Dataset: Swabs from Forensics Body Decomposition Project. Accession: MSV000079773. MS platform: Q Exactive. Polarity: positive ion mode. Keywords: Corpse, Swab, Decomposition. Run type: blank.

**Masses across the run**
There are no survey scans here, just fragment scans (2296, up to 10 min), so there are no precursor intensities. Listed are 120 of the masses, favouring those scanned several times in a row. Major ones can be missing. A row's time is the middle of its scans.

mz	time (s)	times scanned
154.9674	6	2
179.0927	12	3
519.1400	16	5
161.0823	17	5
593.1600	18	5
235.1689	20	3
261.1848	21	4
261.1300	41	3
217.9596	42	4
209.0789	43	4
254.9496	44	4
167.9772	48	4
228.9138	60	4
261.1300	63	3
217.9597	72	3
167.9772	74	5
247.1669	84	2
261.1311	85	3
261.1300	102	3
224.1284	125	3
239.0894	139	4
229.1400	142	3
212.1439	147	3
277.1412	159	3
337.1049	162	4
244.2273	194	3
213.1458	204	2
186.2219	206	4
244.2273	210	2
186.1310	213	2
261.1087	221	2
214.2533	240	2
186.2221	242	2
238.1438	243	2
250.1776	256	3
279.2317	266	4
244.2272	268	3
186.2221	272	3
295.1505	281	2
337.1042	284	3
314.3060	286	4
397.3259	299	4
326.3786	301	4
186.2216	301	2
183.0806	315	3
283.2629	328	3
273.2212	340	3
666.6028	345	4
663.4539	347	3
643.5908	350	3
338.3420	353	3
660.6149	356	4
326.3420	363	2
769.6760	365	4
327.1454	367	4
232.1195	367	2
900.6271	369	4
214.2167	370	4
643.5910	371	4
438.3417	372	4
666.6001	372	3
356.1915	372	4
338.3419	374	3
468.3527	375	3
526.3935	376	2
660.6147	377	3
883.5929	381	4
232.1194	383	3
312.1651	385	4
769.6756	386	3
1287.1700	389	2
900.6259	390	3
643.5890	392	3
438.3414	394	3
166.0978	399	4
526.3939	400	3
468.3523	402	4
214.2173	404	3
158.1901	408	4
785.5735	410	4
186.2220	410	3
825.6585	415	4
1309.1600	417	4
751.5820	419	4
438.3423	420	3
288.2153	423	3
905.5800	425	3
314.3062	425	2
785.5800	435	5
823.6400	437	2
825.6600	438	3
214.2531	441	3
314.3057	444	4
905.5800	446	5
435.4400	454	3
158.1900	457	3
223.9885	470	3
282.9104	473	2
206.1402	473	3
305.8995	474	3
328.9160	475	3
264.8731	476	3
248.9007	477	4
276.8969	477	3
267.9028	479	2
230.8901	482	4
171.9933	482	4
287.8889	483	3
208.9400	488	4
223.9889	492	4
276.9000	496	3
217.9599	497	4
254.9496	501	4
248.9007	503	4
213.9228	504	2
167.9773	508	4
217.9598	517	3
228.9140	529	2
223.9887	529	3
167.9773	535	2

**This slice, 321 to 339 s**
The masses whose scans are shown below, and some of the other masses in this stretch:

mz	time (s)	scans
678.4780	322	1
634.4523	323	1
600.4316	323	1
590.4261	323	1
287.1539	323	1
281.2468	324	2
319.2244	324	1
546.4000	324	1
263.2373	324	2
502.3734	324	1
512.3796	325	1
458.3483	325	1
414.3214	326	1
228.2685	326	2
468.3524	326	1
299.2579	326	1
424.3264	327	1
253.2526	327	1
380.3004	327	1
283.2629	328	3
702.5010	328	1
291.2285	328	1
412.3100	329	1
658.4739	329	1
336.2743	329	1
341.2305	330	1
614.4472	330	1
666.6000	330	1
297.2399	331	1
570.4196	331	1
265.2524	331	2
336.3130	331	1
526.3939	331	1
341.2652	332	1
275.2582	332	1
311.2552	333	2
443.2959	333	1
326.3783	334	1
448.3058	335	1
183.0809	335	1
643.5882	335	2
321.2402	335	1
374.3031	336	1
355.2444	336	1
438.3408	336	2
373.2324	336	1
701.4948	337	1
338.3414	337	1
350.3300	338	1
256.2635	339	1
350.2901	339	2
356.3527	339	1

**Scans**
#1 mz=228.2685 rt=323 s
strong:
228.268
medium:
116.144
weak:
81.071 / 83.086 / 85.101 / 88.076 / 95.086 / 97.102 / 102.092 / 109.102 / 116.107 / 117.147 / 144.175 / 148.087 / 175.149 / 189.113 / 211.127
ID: The ion is C15H34N+. (p = 0.98). Likely class: Organonitrogen compounds.
Peak assignments:
- 83.086 C6H11+
- 116.144 C7H18N+
- 228.268 C15H34N+ precursor

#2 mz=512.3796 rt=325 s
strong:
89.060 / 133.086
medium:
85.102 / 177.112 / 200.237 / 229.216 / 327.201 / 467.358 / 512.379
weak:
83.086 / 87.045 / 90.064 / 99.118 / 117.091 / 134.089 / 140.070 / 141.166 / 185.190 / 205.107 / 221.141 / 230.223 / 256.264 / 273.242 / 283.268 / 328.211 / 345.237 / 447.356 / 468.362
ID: Likely formula C25H50O9 ([M+NH4]+, ion C25H54NO9+). (p = 0.81). Likely class: Carboxylic acids and derivatives. This scan alone may not settle the call.
Peak assignments:
- 83.086 C6H11+
- 85.102 C6H13+
- 89.060 C4H9O2+
- 117.091 C6H13O2+
- 133.086 C6H13O3+
- 177.112 C8H17O4+
- 185.190 C12H25O+
- 200.237 C13H30N+
- 205.107 C9H17O5+
- 229.216 C14H29O2+
- 256.264 C16H34NO+
- 273.242 C16H33O3+
- 327.201 C14H31O8+
- 467.358 C24H51O8+ loss of CH3NO
- 512.379 C25H54NO9+ precursor

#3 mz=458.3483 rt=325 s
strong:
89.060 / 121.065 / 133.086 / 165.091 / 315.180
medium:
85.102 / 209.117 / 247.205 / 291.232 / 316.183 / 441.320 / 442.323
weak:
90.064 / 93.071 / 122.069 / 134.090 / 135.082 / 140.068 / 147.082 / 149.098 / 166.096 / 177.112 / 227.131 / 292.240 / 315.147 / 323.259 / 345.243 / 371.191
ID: Likely formula C25H44O6 ([M+NH4]+, ion C25H48NO6+). (p = 0.98). Likely class: Benzene and substituted derivatives.
Peak assignments:
- 85.102 C6H13+
- 121.065 C8H9O+
- 165.091 C10H13O2+
- 209.117 C12H17O3+
- 247.205 C17H27O+
- 315.180 C16H27O6+
- 323.259 C20H35O3+
- 345.243 C22H33O3+
- 441.320 C25H45O6+ loss of NH3
Possible structures for C25H44O6 [M+NH4]+ (probability):
- CCCCCCC(C)(C)c1ccc(OCCOCCOCCOCCOCCO)cc1 (28%)
- CCCCCCCCCc1ccc(OCCOCCOCCOCCOCCO)cc1 (14%)
- other (58%)

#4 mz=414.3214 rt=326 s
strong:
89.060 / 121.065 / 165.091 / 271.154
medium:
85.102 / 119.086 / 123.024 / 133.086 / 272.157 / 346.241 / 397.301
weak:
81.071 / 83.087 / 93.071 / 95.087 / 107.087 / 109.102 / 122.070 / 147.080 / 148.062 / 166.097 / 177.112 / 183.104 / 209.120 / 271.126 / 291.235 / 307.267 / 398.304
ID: Likely formula C23H40O5 ([M+NH4]+, ion C23H44NO5+). (p = 0.95).
Peak assignments:
- 85.102 C6H13+
- 109.102 C8H13+
- 119.086 C9H11+
- 121.065 C8H9O+
- 147.080 C10H11O+
- 165.091 C10H13O2+
- 271.154 C14H23O5+

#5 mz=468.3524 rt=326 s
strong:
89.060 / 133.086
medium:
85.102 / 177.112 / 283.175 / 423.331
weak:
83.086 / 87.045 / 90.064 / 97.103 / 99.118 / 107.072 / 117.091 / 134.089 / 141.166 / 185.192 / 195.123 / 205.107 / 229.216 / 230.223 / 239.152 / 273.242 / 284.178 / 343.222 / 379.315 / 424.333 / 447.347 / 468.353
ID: Best ion formula, uncertain: C23H50NO8+. The call may need more than this one scan. (p = 0.51).
Peak assignments:
- 83.086 C6H11+
- 85.102 C6H13+
- 89.060 C4H9O2+
- 133.086 C6H13O3+
- 177.112 C8H17O4+
- 195.123 C8H19O5+
- 229.216 C14H29O2+
- 273.242 C16H33O3+
- 283.175 C12H27O7+
- 423.331 C22H47O7+ loss of CH3NO
- 468.353 C23H50NO8+ precursor

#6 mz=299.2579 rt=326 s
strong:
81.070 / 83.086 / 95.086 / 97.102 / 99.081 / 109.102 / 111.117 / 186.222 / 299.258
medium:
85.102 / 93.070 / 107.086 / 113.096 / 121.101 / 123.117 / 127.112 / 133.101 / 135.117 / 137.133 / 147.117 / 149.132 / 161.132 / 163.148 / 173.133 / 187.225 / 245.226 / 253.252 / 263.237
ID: The ion is C18H35O3+. (p = 1.00).
Peak assignments:
- 81.070 C6H9+
- 83.086 C6H11+
- 85.102 C6H13+
- 93.070 C7H9+
- 95.086 C7H11+
- 97.102 C7H13+
- 99.081 C6H11O+
- 107.086 C8H11+
- 109.102 C8H13+
- 111.117 C8H15+
- 113.096 C7H13O+
- 121.101 C9H13+
- 123.117 C9H15+
- 127.112 C8H15O+
- 133.101 C10H13+
- 135.117 C10H15+
- 137.133 C10H17+
- 147.117 C11H15+
- 149.132 C11H17+
- 161.132 C12H17+
- 163.148 C12H19+
- 245.226 C18H29+ loss of 3 H2O
- 253.252 C17H33O+ loss of CH2O2
- 263.237 C18H31O+ loss of 2 H2O
- 299.258 C18H35O3+ precursor

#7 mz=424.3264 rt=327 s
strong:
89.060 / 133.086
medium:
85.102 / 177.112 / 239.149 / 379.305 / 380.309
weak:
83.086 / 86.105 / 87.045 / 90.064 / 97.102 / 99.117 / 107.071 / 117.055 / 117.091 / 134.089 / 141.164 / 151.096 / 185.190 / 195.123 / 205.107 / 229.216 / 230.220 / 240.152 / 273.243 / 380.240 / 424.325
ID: Best ion formula, uncertain: C21H46NO7+. (p = 0.58).
Peak assignments:
- 85.102 C6H13+
- 89.060 C4H9O2+
- 133.086 C6H13O3+
- 151.096 C6H15O4+
- 177.112 C8H17O4+
- 229.216 C14H29O2+
- 239.149 C10H23O6+
- 379.305 C20H43O6+ loss of CH3NO
- 424.325 C21H46NO7+ precursor
Possible structures for C21H42O7 [M+NH4]+ (probability):
- CCCCCCCCCCOCCOCCOCCOCCOCCOC=O (in silico) (13%)
- other (87%)

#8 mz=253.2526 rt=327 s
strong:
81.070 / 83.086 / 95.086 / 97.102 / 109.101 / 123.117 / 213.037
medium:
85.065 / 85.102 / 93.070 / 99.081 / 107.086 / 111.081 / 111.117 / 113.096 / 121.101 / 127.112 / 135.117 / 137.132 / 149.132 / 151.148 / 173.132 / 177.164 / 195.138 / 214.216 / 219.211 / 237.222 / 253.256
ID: The ion is C17H33O+. (p = 1.00).
Peak assignments:
- 81.070 C6H9+
- 83.086 C6H11+
- 85.065 C5H9O+
- 85.102 C6H13+
- 93.070 C7H9+
- 95.086 C7H11+
- 97.102 C7H13+
- 99.081 C6H11O+
- 107.086 C8H11+
- 109.101 C8H13+
- 111.081 C7H11O+
- 111.117 C8H15+
- 113.096 C7H13O+
- 121.101 C9H13+
- 123.117 C9H15+
- 127.112 C8H15O+
- 135.117 C10H15+
- 137.132 C10H17+
- 151.148 C11H19+
- 219.211 C16H27+
- 237.222 C16H29O+ loss of CH4

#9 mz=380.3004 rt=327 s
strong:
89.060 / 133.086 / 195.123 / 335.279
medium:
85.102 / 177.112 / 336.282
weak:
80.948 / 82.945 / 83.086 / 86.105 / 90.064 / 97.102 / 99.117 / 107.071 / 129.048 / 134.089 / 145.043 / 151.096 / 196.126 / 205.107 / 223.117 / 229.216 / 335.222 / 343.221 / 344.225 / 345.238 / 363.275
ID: Likely formula C19H38O6 ([M+NH4]+, ion C19H42NO6+). (p = 0.97). Likely class: Carboxylic acids and derivatives.
Peak assignments:
- 83.086 C6H11+
- 85.102 C6H13+
- 89.060 C4H9O2+
- 107.071 C4H11O3+
- 133.086 C6H13O3+
- 151.096 C6H15O4+
- 177.112 C8H17O4+
- 195.123 C8H19O5+
- 229.216 C14H29O2+
- 335.279 C18H39O5+ loss of CH3NO
Possible structures for C19H38O6 [M+NH4]+ (probability):
- CCCCCCCCCCOCCOCCOCCOCCOC=O (in silico) (18%)
- other (82%)

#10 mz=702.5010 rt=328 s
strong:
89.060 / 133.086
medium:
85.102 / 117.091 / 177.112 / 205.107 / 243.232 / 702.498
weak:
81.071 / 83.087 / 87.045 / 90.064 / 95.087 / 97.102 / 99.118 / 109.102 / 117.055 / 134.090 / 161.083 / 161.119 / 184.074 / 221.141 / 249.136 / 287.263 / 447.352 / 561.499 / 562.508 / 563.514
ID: Tentatively CCCCCCCCCCCC(=O)OCCOCCOCCOCCOCCOCCOCCOCCOCCOCCOCCO or a related isomer (C34H68O13, [M+NH4]+). This scan alone may not settle the call. (p = 0.54).
Peak assignments:
- 85.102 C6H13+
- 89.060 C4H9O2+
- 97.102 C7H13+
- 99.118 C7H15+
- 117.055 C5H9O3+
- 117.091 C6H13O2+
- 133.086 C6H13O3+
- 177.112 C8H17O4+
- 205.107 C9H17O5+
- 243.232 C15H31O2+
- 702.498 C34H72NO13+ precursor

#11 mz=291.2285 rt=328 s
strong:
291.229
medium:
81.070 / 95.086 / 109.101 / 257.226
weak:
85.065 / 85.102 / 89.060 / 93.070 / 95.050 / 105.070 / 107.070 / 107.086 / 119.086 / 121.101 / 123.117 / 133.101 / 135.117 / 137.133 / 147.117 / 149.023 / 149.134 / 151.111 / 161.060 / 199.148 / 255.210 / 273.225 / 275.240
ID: Best ion formula, uncertain: C17H32NaO2+. This scan alone may not settle the call. (p = 0.68).
Peak assignments:
- 81.070 C6H9+
- 85.065 C5H9O+
- 85.102 C6H13+
- 93.070 C7H9+
- 95.086 C7H11+
- 105.070 C8H9+
- 107.086 C8H11+
- 109.101 C8H13+
- 119.086 C9H11+
- 121.101 C9H13+
- 123.117 C9H15+
- 133.101 C10H13+
- 135.117 C10H15+
- 137.133 C10H17+
- 147.117 C11H15+
- 151.111 C10H15O+
- 291.229 C17H32NaO2+ precursor

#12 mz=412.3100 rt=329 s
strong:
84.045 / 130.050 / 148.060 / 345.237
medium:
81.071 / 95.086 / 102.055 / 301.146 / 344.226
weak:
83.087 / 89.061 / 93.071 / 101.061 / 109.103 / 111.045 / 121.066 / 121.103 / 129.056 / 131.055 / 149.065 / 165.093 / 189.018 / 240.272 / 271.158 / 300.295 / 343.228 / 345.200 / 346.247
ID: By mass alone: 130.050 C5H8NO3+, 102.055 C4H8NO2+, 95.086 C7H11+, 84.045 C4H6NO+, 81.071 C6H9+. Often a marker: 84.045 (glutamate or glutamine fragment); isomers are possible.

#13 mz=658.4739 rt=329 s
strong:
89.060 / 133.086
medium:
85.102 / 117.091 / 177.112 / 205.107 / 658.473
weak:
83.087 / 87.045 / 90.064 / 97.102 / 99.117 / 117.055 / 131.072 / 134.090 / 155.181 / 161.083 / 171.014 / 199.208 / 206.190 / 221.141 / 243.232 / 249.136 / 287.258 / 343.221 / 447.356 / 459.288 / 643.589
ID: Likely formula C32H64O12 ([M+NH4]+, ion C32H68NO12+). (p = 0.93). Likely class: Carboxylic acids and derivatives.
Peak assignments:
- 85.102 C6H13+
- 87.045 C4H7O2+
- 89.060 C4H9O2+
- 97.102 C7H13+
- 99.117 C7H15+
- 117.055 C5H9O3+
- 117.091 C6H13O2+
- 133.086 C6H13O3+
- 177.112 C8H17O4+
- 205.107 C9H17O5+
- 206.190 C14H24N+
- 243.232 C15H31O2+
- 287.258 C17H35O3+
- 658.473 C32H68NO12+ precursor
Possible structures for C32H64O12 [M+NH4]+ (probability):
- CCCCCCCCCCCC(=O)OCCOCCOCCOCCOCCOCCOCCOCCOCCOCCO (6%)
- CCCCCCCCCCOCCOCCOCCOCCOCCOCCOCCOCCOCCOCCOC(C)=O (5%)
- CCCCCCCCCCCCOCCOCCOCCOCCOCCOCCOCCOCCOCCOCC(=O)O (4%)
- CCCCCCCCCCCOCCOCCOCCOCCOCCOCCOCCOCCOCCOCCC(=O)O (in silico) (3%)
- other (82%)

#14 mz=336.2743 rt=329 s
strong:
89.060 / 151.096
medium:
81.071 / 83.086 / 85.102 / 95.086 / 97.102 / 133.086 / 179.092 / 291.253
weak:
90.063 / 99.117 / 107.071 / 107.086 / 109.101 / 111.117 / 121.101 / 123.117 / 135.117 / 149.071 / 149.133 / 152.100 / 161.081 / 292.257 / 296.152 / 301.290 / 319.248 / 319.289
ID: Likely formula C17H34O5 ([M+NH4]+, ion C17H38NO5+). (p = 0.97).
Peak assignments:
- 81.071 C6H9+
- 83.086 C6H11+
- 85.102 C6H13+
- 95.086 C7H11+
- 97.102 C7H13+
- 107.071 C4H11O3+
- 109.101 C8H13+
- 121.101 C9H13+
- 123.117 C9H15+
- 135.117 C10H15+
- 151.096 C6H15O4+
- 161.081 C7H13O4+
- 179.092 C7H15O5+
- 291.253 C16H35O4+ loss of CH3NO
- 319.248 C17H35O5+ loss of NH3

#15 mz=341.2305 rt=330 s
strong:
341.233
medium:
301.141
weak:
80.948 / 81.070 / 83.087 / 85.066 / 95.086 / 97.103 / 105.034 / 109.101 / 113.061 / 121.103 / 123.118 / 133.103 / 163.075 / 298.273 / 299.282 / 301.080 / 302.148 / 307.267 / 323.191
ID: Comes out with scan 14, and the two masses fit one molecule, C17H34O5, as [M+NH4]+ there and [M+Na]+ here. So this ion is probably C17H34NaO5+.

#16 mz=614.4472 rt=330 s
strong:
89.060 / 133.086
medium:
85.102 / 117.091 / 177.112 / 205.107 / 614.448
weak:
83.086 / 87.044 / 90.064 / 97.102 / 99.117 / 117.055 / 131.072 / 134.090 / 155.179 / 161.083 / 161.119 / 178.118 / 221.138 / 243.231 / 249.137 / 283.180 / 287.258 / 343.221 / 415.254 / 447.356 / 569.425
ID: Likely formula C30H60O11 ([M+NH4]+, ion C30H64NO11+). (p = 0.92). Likely class: Carboxylic acids and derivatives.
Peak assignments:
- 85.102 C6H13+
- 87.044 C4H7O2+
- 89.060 C4H9O2+
- 97.102 C7H13+
- 99.117 C7H15+
- 117.055 C5H9O3+
- 117.091 C6H13O2+
- 133.086 C6H13O3+
- 177.112 C8H17O4+
- 205.107 C9H17O5+
- 287.258 C17H35O3+
- 415.254 C18H39O10+
- 569.425 C29H61O10+ loss of CH3NO
- 614.448 C30H64NO11+ precursor
Possible structures for C30H60O11 [M+NH4]+ (probability):
- CCCCCCCCCCCOCCOCCOCCOCCOCCOCCOCCOCCOCCC(=O)O (in silico) (11%)
- CCCCCCCCCCCC(=O)OCCOCCOCCOCCOCCOCCOCCOCCOCCO (6%)
- CCCCCCCCCCCOCCOCCOCCOCCOCCOCCOCCOCCOCC(=O)OC (in silico) (6%)
- other (77%)

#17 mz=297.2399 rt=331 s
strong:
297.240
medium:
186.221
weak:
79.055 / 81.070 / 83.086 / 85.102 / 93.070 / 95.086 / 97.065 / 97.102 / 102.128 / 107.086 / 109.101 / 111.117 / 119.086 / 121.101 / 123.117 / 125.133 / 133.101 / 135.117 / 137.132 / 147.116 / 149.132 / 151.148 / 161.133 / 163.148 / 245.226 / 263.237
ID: By mass alone: 102.128 C6H16N+, 97.102 C7H13+, 97.065 C6H9O+, 95.086 C7H11+, 93.070 C7H9+, 85.102 C6H13+, 83.086 C6H11+, 81.070 C6H9+, 79.055 C6H7+.

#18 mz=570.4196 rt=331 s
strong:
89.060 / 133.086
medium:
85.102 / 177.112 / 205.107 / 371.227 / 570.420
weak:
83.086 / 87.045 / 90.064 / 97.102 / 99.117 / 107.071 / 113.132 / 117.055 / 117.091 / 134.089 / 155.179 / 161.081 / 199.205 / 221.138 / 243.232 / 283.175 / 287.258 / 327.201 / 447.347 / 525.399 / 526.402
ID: Likely formula C28H56O10 ([M+NH4]+, ion C28H60NO10+). (p = 0.93). Likely class: Carboxylic acids and derivatives.
Peak assignments:
- 85.102 C6H13+
- 87.045 C4H7O2+
- 89.060 C4H9O2+
- 97.102 C7H13+
- 99.117 C7H15+
- 117.091 C6H13O2+
- 133.086 C6H13O3+
- 155.179 C11H23+
- 177.112 C8H17O4+
- 205.107 C9H17O5+
- 243.232 C15H31O2+
- 287.258 C17H35O3+
- 371.227 C16H35O9+
- 525.399 C27H57O9+ loss of CH3NO
- 570.420 C28H60NO10+ precursor

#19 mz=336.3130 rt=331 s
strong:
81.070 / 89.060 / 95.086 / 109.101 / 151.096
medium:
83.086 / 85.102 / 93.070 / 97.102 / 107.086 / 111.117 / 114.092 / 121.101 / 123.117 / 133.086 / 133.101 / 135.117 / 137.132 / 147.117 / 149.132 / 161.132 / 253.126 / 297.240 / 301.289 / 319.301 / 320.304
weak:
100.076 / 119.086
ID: [M+NH4]+ of C18H38O4; probably Triethylene Glycol Monododecyl Ether, CCCCCCCCCCCCOCCOCCOCCO or a near isomer. (p = 0.76).
Peak assignments:
- 81.070 C6H9+
- 83.086 C6H11+
- 85.102 C6H13+
- 93.070 C7H9+
- 95.086 C7H11+
- 97.102 C7H13+
- 107.086 C8H11+
- 109.101 C8H13+
- 111.117 C8H15+
- 119.086 C9H11+
- 121.101 C9H13+
- 123.117 C9H15+
- 133.101 C10H13+
- 135.117 C10H15+
- 137.132 C10H17+
- 147.117 C11H15+
- 149.132 C11H17+
- 151.096 C6H15O4+
- 161.132 C12H17+

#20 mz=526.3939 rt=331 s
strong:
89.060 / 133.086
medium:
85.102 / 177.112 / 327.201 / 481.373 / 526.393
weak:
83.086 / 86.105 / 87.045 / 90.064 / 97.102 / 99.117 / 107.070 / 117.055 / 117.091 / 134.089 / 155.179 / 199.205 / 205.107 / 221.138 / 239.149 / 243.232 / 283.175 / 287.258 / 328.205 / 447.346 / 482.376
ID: Likely formula C26H52O9 ([M+NH4]+, ion C26H56NO9+). (p = 0.81). Likely class: Carboxylic acids and derivatives.
Peak assignments:
- 85.102 C6H13+
- 89.060 C4H9O2+
- 97.102 C7H13+
- 99.117 C7H15+
- 117.091 C6H13O2+
- 133.086 C6H13O3+
- 177.112 C8H17O4+
- 205.107 C9H17O5+
- 243.232 C15H31O2+
- 287.258 C17H35O3+
- 327.201 C14H31O8+
- 481.373 C25H53O8+ loss of CH3NO
- 526.393 C26H56NO9+ precursor
Possible structures for C26H52O9 [M+NH4]+ (probability):
- CCCCCCCCCCCOCCOCCOCCOCCOCCOCCOCCOC=O (in silico) (14%)
- other (86%)

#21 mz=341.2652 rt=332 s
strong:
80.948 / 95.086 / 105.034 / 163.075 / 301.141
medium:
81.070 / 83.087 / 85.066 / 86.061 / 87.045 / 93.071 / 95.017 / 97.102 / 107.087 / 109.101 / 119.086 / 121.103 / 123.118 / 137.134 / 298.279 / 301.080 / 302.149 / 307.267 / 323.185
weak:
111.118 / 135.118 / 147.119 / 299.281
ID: By mass alone: 137.134 C10H17+, 119.086 C9H11+, 111.118 C8H15+, 109.101 C8H13+, 95.086 C7H11+, 81.070 C6H9+.

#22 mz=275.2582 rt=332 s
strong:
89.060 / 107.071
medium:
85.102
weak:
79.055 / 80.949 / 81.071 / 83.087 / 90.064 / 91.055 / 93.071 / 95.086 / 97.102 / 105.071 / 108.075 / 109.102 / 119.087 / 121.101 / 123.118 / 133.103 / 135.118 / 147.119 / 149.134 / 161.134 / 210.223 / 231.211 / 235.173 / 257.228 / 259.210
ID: [M+H]+ of C16H34O3; probably 2-(2-dodecoxyethoxy)ethanol, CCCCCCCCCCCCOCCOCCO or a near isomer. (p = 0.72). Likely class: Organooxygen compounds.
Peak assignments:
- 81.071 C6H9+
- 85.102 C6H13+
- 95.086 C7H11+
- 107.071 C4H11O3+
- 109.102 C8H13+
- 121.101 C9H13+

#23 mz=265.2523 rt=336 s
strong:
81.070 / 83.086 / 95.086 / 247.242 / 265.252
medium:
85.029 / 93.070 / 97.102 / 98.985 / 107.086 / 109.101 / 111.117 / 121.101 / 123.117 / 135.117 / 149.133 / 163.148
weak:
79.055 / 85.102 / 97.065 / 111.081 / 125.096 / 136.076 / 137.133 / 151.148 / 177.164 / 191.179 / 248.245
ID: The ion is C18H33O+. (p = 1.00).
Peak assignments:
- 79.055 C6H7+
- 81.070 C6H9+
- 83.086 C6H11+
- 85.102 C6H13+
- 93.070 C7H9+
- 95.086 C7H11+
- 97.065 C6H9O+
- 97.102 C7H13+
- 107.086 C8H11+
- 109.101 C8H13+
- 111.081 C7H11O+
- 111.117 C8H15+
- 121.101 C9H13+
- 123.117 C9H15+
- 125.096 C8H13O+
- 135.117 C10H15+
- 137.133 C10H17+
- 149.133 C11H17+
- 151.148 C11H19+
- 163.148 C12H19+
- 177.164 C13H21+ loss of C5H12O
- 191.179 C14H23+ loss of C4H10O
- 247.242 C18H31+ loss of H2O
- 265.252 C18H33O+ precursor

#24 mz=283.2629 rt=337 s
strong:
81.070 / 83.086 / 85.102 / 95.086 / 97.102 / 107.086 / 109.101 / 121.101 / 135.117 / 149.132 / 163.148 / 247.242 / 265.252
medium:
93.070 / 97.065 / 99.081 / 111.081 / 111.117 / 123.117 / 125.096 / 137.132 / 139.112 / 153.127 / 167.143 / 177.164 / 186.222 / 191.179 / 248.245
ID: Level 3: C18H34O2 | [M+H]+ | FA 18:1 or isomer. Double-bond position and branching are not determined. Class: fatty acid.
Peak assignments:
- 95.086 C7H11+
- 97.065 C6H9O+
- 97.102 C7H13+
- 107.086 C8H11+
- 109.101 C8H13+
- 111.081 C7H11O+
- 111.117 C8H15+
- 121.101 C9H13+
- 123.117 C9H15+
- 125.096 C8H13O+
- 135.117 C10H15+
- 137.132 C10H17+
- 139.112 C9H15O+
- 149.132 C11H17+
- 153.127 C10H17O+
- 167.143 C11H19O+
- 247.242 C18H31+ loss of 2 H2O
- 265.252 C18H33O+ loss of H2O

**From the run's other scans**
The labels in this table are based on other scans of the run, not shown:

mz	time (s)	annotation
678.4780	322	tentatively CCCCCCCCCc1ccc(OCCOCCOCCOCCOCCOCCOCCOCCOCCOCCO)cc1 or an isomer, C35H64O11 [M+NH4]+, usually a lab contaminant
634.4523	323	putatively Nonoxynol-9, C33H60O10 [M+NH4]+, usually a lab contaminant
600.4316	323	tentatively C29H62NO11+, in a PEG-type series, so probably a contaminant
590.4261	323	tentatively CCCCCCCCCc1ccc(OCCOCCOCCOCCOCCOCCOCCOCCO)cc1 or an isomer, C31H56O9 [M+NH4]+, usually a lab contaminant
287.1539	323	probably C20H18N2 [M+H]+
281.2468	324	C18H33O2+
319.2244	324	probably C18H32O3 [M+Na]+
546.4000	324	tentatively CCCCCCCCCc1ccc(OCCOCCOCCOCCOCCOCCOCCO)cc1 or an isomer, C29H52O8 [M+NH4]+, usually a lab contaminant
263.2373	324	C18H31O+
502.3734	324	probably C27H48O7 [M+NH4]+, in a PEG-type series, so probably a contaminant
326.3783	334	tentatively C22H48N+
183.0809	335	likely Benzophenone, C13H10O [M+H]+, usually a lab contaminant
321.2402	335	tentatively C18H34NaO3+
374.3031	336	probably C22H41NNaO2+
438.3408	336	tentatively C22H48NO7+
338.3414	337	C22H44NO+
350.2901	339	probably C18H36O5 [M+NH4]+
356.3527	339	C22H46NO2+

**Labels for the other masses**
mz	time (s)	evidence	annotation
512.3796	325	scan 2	probably C25H50O9 [M+NH4]+, in a PEG-type series, so probably a contaminant
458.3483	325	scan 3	probably C25H44O6 [M+NH4]+, in a PEG-type series, so probably a contaminant
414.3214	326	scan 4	probably C23H40O5 [M+NH4]+, in a PEG-type series, so probably a contaminant
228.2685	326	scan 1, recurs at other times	C15H34N+ (perhaps background, or a peak's tail)
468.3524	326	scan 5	tentatively C23H50NO8+, in a PEG-type series, so probably a contaminant
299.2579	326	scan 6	C18H35O3+
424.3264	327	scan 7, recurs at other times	tentatively C21H46NO7+ (perhaps background, or a peak's tail)
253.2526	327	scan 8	C17H33O+
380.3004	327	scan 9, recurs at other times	probably C19H38O6 [M+NH4]+ (perhaps background, or a peak's tail)
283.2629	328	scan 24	tentatively FA 18:1 or an isomer, C18H34O2 [M+H]+
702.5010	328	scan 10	tentatively CCCCCCCCCCCC(=O)OCCOCCOCCOCCOCCOCCOCCOCCOCCOCCOCCO or an isomer, C34H68O13 [M+NH4]+, usually a lab contaminant
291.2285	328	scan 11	tentatively C17H32NaO2+
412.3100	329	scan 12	unassigned
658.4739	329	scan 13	probably C32H64O12 [M+NH4]+, in a PEG-type series, so probably a contaminant
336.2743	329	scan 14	probably C17H34O5 [M+NH4]+
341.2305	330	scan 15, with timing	probably [M+Na]+ of the molecule that gives 336.2743 (C17H34O5)
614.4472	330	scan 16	probably C30H60O11 [M+NH4]+, in a PEG-type series, so probably a contaminant
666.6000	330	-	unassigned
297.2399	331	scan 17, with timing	probably [M+Na]+ of the molecule that gives 275.2582 (likely 2-(2-dodecoxyethoxy)ethanol or an isomer), usually a lab contaminant
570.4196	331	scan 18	probably C28H56O10 [M+NH4]+, in a PEG-type series, so probably a contaminant
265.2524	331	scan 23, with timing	probably [M+H-H2O]+ of the molecule that gives 283.2629 (tentatively FA 18:1 or an isomer)
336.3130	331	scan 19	likely Triethylene Glycol Monododecyl Ether or an isomer, C18H38O4 [M+NH4]+, usually a lab contaminant
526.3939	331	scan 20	probably C26H52O9 [M+NH4]+, in a PEG-type series, so probably a contaminant
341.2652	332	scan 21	unassigned
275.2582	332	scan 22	likely 2-(2-dodecoxyethoxy)ethanol or an isomer, C16H34O3 [M+H]+, usually a lab contaminant
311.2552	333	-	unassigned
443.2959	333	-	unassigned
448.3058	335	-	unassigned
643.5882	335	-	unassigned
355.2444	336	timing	probably [M+Na]+ of the molecule that gives 350.2901 (C18H36O5)
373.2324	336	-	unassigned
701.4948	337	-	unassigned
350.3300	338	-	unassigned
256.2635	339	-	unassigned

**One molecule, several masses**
- At 328 s, 2 masses probably come from one molecule, tentatively FA 18:1 or an isomer (C18H34O2): 283.2629 [M+H]+ and 265.2524 [M+H-H2O]+.
- At 329 s, 2 masses probably come from one molecule, C17H34O5: 336.2743 [M+NH4]+ and 341.2305 [M+Na]+.
- At 332 s, 2 masses probably come from one molecule, likely 2-(2-dodecoxyethoxy)ethanol or an isomer (C16H34O3), usually a lab contaminant: 275.2582 [M+H]+ and 297.2399 [M+Na]+.
- At 339 s, 2 masses probably come from one molecule, C18H36O5: 350.2901 [M+NH4]+ and 355.2444 [M+Na]+.